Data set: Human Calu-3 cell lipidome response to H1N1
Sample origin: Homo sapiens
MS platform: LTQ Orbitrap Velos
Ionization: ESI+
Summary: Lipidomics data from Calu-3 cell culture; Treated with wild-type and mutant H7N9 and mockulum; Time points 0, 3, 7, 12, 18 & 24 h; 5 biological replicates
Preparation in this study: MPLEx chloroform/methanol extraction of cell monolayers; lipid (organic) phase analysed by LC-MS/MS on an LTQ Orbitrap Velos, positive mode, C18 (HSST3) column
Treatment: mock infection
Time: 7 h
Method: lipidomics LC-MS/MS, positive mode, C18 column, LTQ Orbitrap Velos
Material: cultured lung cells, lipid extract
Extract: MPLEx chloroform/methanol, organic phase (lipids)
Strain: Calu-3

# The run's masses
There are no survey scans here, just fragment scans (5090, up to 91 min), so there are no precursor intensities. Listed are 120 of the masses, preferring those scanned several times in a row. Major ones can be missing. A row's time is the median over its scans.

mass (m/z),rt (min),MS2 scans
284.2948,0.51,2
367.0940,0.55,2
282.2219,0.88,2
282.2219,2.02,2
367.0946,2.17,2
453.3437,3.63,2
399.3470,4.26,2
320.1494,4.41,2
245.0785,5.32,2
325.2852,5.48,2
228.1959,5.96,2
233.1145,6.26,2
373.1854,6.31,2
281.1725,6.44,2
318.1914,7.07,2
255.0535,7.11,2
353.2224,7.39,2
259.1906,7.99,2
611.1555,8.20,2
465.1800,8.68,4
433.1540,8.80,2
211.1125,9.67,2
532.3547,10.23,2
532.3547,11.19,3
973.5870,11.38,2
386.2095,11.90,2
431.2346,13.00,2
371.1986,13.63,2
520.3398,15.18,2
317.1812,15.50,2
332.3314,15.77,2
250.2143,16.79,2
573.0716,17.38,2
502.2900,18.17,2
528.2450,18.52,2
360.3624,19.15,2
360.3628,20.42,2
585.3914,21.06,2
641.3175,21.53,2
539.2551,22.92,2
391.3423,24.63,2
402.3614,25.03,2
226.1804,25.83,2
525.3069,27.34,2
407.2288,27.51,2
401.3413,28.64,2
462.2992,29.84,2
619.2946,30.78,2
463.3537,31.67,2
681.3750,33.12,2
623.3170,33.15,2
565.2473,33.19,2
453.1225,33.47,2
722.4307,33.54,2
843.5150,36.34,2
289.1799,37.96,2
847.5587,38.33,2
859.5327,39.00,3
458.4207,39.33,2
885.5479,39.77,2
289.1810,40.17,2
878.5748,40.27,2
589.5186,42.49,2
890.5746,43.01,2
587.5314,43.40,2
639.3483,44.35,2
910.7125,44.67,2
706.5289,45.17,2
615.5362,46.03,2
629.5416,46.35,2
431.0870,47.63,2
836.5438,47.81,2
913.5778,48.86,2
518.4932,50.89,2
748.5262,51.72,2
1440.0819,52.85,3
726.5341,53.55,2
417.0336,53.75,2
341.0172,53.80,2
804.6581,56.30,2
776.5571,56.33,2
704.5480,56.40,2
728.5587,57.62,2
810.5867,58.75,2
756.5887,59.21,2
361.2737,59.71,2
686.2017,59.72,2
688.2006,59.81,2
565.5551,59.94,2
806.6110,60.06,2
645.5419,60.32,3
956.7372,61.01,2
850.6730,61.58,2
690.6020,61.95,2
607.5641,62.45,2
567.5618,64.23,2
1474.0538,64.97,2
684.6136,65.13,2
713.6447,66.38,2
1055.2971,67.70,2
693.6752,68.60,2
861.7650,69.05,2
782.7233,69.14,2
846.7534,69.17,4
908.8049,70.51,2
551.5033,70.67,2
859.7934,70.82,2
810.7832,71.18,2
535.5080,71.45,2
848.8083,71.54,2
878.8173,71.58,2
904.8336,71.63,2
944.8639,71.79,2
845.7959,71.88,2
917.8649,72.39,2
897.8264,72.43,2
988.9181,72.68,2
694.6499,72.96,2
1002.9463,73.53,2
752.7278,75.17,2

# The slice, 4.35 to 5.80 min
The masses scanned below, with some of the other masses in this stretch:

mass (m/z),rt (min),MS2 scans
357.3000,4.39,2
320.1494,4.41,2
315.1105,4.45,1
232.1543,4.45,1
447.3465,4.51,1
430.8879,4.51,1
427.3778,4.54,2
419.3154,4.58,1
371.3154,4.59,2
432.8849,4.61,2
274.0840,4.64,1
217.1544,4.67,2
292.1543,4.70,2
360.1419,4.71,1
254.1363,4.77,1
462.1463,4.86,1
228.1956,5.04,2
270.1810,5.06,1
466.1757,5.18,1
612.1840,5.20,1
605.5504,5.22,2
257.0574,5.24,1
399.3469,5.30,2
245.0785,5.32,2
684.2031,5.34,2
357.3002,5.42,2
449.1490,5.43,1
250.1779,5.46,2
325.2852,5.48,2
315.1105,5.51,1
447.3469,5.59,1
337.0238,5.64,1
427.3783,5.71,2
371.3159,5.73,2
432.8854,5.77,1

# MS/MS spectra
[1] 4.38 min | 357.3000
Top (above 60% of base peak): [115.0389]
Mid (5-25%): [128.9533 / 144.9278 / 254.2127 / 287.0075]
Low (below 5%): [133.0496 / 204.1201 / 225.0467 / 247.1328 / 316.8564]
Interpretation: Ion C21H41O4+, likely [M+H]+ of C21H40O4; structure open. (p = 0.96). Likely class: Fatty Acyls.
Peak formulas, by exact mass:
  115.0389: C5H7O3+
  133.0496: C5H9O4+

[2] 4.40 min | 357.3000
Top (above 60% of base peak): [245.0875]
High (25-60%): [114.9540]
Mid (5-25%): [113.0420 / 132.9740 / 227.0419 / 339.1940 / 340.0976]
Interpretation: Composition C21H41O4+; not identified further. A better scan would help confirm this. Much of the strong signal is not assigned to this ion.

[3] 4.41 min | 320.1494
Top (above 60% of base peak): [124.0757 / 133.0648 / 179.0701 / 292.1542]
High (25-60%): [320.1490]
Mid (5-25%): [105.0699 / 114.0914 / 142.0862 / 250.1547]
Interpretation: Composition C17H22NO5+; not identified further. (p = 0.98).
Peak formulas, by exact mass:
  105.0699: C8H9+
  114.0914: C6H12NO+
  124.0757: C7H10NO+
  133.0648: C9H9O+
  142.0862: C7H12NO2+
  179.0701: C10H11O3+
  292.1542: C16H22NO4+ (CO lost)
  320.1490: C17H22NO5+ (precursor)

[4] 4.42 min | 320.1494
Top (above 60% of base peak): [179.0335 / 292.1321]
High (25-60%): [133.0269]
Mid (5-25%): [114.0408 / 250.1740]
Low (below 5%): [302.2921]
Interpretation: Tentative composition C17H22NO5+.

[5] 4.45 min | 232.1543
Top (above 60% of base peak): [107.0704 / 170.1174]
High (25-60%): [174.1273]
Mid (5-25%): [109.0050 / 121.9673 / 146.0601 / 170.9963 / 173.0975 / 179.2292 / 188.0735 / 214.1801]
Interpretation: By mass alone: 107.0704 C4H11O3+. No confident formula. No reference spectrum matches.

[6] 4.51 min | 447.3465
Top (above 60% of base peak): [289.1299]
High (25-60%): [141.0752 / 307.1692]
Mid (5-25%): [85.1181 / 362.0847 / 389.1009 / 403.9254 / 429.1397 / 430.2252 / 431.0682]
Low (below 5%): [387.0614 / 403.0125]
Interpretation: Tentative composition C28H47O4+. A better scan would help confirm this. Much of the strong signal is not assigned to this ion.

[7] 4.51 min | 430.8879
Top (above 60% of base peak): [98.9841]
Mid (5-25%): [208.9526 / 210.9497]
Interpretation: Likely inorganic or metal-containing ion. (p = 0.80)

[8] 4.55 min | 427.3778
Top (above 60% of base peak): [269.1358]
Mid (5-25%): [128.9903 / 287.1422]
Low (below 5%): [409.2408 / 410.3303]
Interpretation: Composition C26H51O4+; not identified further. A better scan would help confirm this. Much of the strong signal is not assigned to this ion.

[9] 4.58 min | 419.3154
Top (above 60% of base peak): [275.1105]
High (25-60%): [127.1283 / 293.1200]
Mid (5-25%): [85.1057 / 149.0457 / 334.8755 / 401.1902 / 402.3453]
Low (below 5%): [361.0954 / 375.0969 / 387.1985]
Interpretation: Tentative composition C26H43O4+. A better scan would help confirm this. Much of the strong signal is not assigned to this ion.

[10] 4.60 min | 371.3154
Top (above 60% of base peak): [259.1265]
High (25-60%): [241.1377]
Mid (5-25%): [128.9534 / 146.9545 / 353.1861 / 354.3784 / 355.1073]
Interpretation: Composition C22H43O4+; not identified further. A better scan would help confirm this. Much of the strong signal is not assigned to this ion.

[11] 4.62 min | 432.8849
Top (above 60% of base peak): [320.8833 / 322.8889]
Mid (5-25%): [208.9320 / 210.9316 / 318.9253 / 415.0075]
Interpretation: Likely inorganic or metal-containing ion. A better scan would help confirm this. (p = 0.78)

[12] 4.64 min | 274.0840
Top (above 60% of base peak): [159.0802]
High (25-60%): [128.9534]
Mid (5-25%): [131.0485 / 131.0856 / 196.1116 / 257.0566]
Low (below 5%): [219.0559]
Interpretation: Tentative composition C11H17NO5P+. (p = 0.50).
Peak formulas, by exact mass:
  131.0485: C9H7O+
  131.0856: C10H11+
  257.0566: C11H14O5P+ (NH3 lost)

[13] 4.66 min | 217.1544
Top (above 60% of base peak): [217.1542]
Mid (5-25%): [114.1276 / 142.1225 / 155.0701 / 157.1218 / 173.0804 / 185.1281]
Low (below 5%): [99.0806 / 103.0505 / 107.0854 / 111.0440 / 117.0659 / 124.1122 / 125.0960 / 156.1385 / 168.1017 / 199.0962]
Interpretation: Tentative composition C10H21N2O3+. (p = 0.69).
Peak formulas, by exact mass:
  99.0806: C6H11O+
  103.0505: C3H7N2O2+
  107.0854: C8H11+
  111.0440: C6H7O2+
  114.1276: C7H16N+
  117.0659: C4H9N2O2+
  124.1122: C8H14N+ (C2H7NO3 lost)
  125.0960: C8H13O+ (C2H8N2O2 lost)
  142.1225: C8H16NO+ (C2H5NO2 lost)
  156.1385: C9H18NO+ (CH3NO2 lost)
  157.1218: C9H17O2+ (CH4N2O lost)
  168.1017: C9H14NO2+
  185.1281: C9H17N2O2+ (CH4O lost)
  217.1542: C10H21N2O3+ (precursor)

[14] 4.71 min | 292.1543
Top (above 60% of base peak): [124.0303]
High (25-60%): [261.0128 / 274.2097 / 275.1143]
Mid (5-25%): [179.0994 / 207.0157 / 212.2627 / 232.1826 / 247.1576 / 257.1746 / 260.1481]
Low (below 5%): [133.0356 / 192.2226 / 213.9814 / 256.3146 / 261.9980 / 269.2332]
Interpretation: Tentative composition C16H22NO4+. (p = 0.66)

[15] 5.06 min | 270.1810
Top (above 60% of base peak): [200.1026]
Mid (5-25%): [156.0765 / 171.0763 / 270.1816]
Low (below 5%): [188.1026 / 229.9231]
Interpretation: Candidate ion formulas, none certain: C13H24N3O3+ 0.78. Top candidate: [M+H]+ of C13H23N3O3. If C13H24N3O3+: assigned product ions: 200.1026 C8H14N3O3+, 188.1026 C7H14N3O3+, 171.0763 C7H11N2O3+, 156.0765 C6H10N3O2+. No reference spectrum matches.

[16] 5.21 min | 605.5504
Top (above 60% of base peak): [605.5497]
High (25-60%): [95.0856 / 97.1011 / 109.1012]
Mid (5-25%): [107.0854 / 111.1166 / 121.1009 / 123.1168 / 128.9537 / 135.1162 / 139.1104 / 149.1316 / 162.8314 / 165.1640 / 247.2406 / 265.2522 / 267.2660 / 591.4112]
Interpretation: Ion C39H73O4+, likely [M+H-H2O]+ of C39H74O5; structure open. (p = 0.90).
Peak formulas, by exact mass:
  95.0856: C7H11+
  97.1011: C7H13+
  107.0854: C8H11+
  109.1012: C8H13+
  111.1166: C8H15+
  121.1009: C9H13+
  123.1168: C9H15+
  135.1162: C10H15+
  149.1316: C11H17+
  165.1640: C12H21+
  247.2406: C18H31+
  265.2522: C18H33O+
  605.5497: C39H73O4+ (precursor)

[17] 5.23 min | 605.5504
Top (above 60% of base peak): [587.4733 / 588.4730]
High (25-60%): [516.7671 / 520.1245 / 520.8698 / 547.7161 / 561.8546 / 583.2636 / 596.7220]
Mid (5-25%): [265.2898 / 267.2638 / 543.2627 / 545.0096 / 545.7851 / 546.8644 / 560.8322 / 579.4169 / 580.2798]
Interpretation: Composition C39H73O4+; not identified further. A better scan would help confirm this. Much of the strong signal is not assigned to this ion.

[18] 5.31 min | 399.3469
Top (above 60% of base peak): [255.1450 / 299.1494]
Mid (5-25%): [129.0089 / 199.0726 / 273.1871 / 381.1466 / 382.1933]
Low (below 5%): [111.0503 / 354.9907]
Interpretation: Composition C24H47O4+; not identified further. A better scan would help confirm this. Much of the strong signal is not assigned to this ion.

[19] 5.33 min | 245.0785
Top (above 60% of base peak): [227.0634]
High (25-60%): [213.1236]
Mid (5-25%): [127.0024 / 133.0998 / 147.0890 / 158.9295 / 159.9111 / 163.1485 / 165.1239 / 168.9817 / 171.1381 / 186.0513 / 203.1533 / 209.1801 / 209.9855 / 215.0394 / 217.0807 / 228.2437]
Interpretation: By mass alone: 127.0024 C5H3O4+. No confident formula. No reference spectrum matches.

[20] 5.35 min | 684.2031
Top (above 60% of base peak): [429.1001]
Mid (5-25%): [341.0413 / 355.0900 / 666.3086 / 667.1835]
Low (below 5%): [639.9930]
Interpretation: Likely siloxane background ion. A better scan would help confirm this. (p = 0.93)

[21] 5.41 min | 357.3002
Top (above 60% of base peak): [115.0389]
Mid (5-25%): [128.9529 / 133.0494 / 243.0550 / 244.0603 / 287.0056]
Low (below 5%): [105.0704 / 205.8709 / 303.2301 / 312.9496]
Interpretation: Ion C21H41O4+, likely [M+H]+ of C21H40O4; structure open. (p = 0.96).
Peak formulas, by exact mass:
  105.0704: C8H9+
  115.0389: C5H7O3+
  133.0494: C5H9O4+

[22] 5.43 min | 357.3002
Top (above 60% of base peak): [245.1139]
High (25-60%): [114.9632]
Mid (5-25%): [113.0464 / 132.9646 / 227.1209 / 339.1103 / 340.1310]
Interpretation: Composition C21H41O4+; not identified further. A better scan would help confirm this. Much of the strong signal is not assigned to this ion.

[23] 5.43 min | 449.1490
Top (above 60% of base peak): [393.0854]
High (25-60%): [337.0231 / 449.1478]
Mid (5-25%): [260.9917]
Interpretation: Tentative composition C19H31O8P2+. A better scan would help confirm this. (p = 0.71).
Peak formulas, by exact mass:
  260.9917: C5H11O8P2+
  337.0231: C11H15O8P2+
  393.0854: C15H23O8P2+ (C4H8 lost)
  449.1478: C19H31O8P2+ (precursor)
Candidates for C19H30O8P2 [M+H]+, with the chance of each:
  CC(C)(C)c1ccc(OP2(=O)OCC3(COP(=O)(O)OC3)CO2)c(C(C)(C)C)c1 0.32
  other 0.68

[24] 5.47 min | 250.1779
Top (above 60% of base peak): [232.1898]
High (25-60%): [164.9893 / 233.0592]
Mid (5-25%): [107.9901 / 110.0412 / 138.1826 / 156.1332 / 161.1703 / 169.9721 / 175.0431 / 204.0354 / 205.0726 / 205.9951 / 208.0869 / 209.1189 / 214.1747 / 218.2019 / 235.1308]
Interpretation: Tentative composition C13H25NNaO2+. Another ion of the same compound would help confirm this. Much of the strong signal is not assigned to this ion.

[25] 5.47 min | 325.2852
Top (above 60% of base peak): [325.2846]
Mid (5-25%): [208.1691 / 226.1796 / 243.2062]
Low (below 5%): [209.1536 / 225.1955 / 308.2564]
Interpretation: Composition C19H37N2O2+; not identified further. (p = 0.99).
Peak formulas, by exact mass:
  208.1691: C13H22NO+
  209.1536: C13H21O2+
  225.1955: C13H25N2O+
  226.1796: C13H24NO2+ (C6H13N lost)
  243.2062: C13H27N2O2+ (C6H10 lost)
  325.2846: C19H37N2O2+ (precursor)

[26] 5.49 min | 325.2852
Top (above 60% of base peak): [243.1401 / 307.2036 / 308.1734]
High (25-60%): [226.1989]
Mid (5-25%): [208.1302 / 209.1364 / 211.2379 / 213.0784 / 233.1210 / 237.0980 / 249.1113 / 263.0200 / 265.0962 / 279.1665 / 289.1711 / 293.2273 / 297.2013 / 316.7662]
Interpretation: Composition C19H37N2O2+; not identified further. A better scan would help confirm this.

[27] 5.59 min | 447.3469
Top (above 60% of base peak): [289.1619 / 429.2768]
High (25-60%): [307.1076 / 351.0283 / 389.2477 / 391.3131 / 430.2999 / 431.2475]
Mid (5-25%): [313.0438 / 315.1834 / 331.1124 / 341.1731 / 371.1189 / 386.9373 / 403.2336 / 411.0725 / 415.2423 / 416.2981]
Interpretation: Tentative composition C28H47O4+. A better scan would help confirm this. Much of the strong signal is not assigned to this ion.

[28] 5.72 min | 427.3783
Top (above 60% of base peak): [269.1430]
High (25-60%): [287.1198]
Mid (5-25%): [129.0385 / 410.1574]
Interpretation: Composition C26H51O4+; not identified further. A better scan would help confirm this. Much of the strong signal is not assigned to this ion.

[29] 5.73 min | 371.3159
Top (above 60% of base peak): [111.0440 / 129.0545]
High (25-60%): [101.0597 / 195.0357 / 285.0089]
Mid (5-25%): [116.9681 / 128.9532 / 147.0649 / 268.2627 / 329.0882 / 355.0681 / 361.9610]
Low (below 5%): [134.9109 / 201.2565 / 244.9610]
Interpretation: [M+H]+ of C22H42O4; a weak lead is Di(2-ethylhexyl) adipate, CCCCC(CC)COC(=O)CCCCC(=O)OCC(CC)CCCC or something close to it. (p = 0.66). Likely class: Fatty Acyls.
Peak formulas, by exact mass:
  101.0597: C5H9O2+
  111.0440: C6H7O2+
  129.0545: C6H9O3+
  147.0649: C6H11O4+
Candidates for C22H42O4 [M+H]+, with the chance of each:
  Di(2-ethylhexyl) adipate, CCCCC(CC)COC(=O)CCCCC(=O)OCC(CC)CCCC 0.37
  Dioctyl adipate, CCCCCCCCOC(=O)CCCCC(=O)OCCCCCCCC 0.05
  other 0.58

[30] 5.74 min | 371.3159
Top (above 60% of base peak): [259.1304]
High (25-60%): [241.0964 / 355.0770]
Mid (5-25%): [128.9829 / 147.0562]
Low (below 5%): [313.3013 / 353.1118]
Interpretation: Composition C22H43O4+; not identified further. A better scan would help confirm this. Much of the strong signal is not assigned to this ion.

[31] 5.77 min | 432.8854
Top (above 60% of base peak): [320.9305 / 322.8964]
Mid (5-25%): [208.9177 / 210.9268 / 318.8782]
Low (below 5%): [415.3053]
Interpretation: Likely inorganic or metal-containing ion. A better scan would help confirm this. (p = 0.78)

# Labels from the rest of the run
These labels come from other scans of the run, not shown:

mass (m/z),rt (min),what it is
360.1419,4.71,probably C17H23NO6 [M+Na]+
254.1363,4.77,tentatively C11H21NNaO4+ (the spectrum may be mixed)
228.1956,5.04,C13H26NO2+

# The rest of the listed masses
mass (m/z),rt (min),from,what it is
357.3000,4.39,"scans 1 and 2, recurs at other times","probably C21H40O4 [M+H]+ (perhaps background, or a peak's tail)"
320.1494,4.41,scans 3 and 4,C17H22NO5+
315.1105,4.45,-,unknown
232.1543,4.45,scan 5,unknown
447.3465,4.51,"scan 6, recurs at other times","tentatively C28H47O4+ (the spectrum may be mixed) (perhaps background, or a peak's tail)"
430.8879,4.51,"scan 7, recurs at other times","probably an inorganic or metal-containing ion (perhaps background, or a peak's tail)"
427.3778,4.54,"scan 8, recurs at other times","probably C26H51O4+ (the spectrum may be mixed) (perhaps background, or a peak's tail)"
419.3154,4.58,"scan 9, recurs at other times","tentatively C26H43O4+ (the spectrum may be mixed) (perhaps background, or a peak's tail)"
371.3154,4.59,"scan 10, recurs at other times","probably C22H43O4+ (the spectrum may be mixed) (perhaps background, or a peak's tail)"
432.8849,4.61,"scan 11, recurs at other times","probably an inorganic or metal-containing ion (perhaps background, or a peak's tail)"
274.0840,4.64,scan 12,tentatively C11H17NO5P+
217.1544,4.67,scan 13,tentatively C10H21N2O3+
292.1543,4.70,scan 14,tentatively C16H22NO4+
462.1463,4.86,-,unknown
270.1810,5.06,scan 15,unknown
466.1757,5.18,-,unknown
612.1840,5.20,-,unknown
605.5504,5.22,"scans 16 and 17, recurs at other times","probably C39H74O5 [M+H-H2O]+ (perhaps background, or a peak's tail)"
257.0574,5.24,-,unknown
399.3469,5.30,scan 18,probably C24H47O4+ (the spectrum may be mixed)
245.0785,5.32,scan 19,unknown
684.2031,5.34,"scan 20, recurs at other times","probably a siloxane background ion (perhaps background, or a peak's tail)"
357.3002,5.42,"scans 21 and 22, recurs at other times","probably C21H40O4 [M+H]+ (perhaps background, or a peak's tail)"
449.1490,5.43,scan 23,tentatively C19H31O8P2+
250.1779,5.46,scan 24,tentatively C13H25NNaO2+ (the spectrum may be mixed)
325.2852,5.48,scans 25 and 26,C19H37N2O2+
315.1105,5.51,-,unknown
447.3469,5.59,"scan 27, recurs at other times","tentatively C28H47O4+ (the spectrum may be mixed) (perhaps background, or a peak's tail)"
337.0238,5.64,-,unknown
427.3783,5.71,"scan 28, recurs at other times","probably C26H51O4+ (the spectrum may be mixed) (perhaps background, or a peak's tail)"
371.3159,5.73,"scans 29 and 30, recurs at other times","tentatively Di(2-ethylhexyl) adipate or an isomer, C22H42O4 [M+H]+, usually a lab contaminant (perhaps background, or a peak's tail)"
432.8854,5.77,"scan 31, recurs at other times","probably an inorganic or metal-containing ion (perhaps background, or a peak's tail)"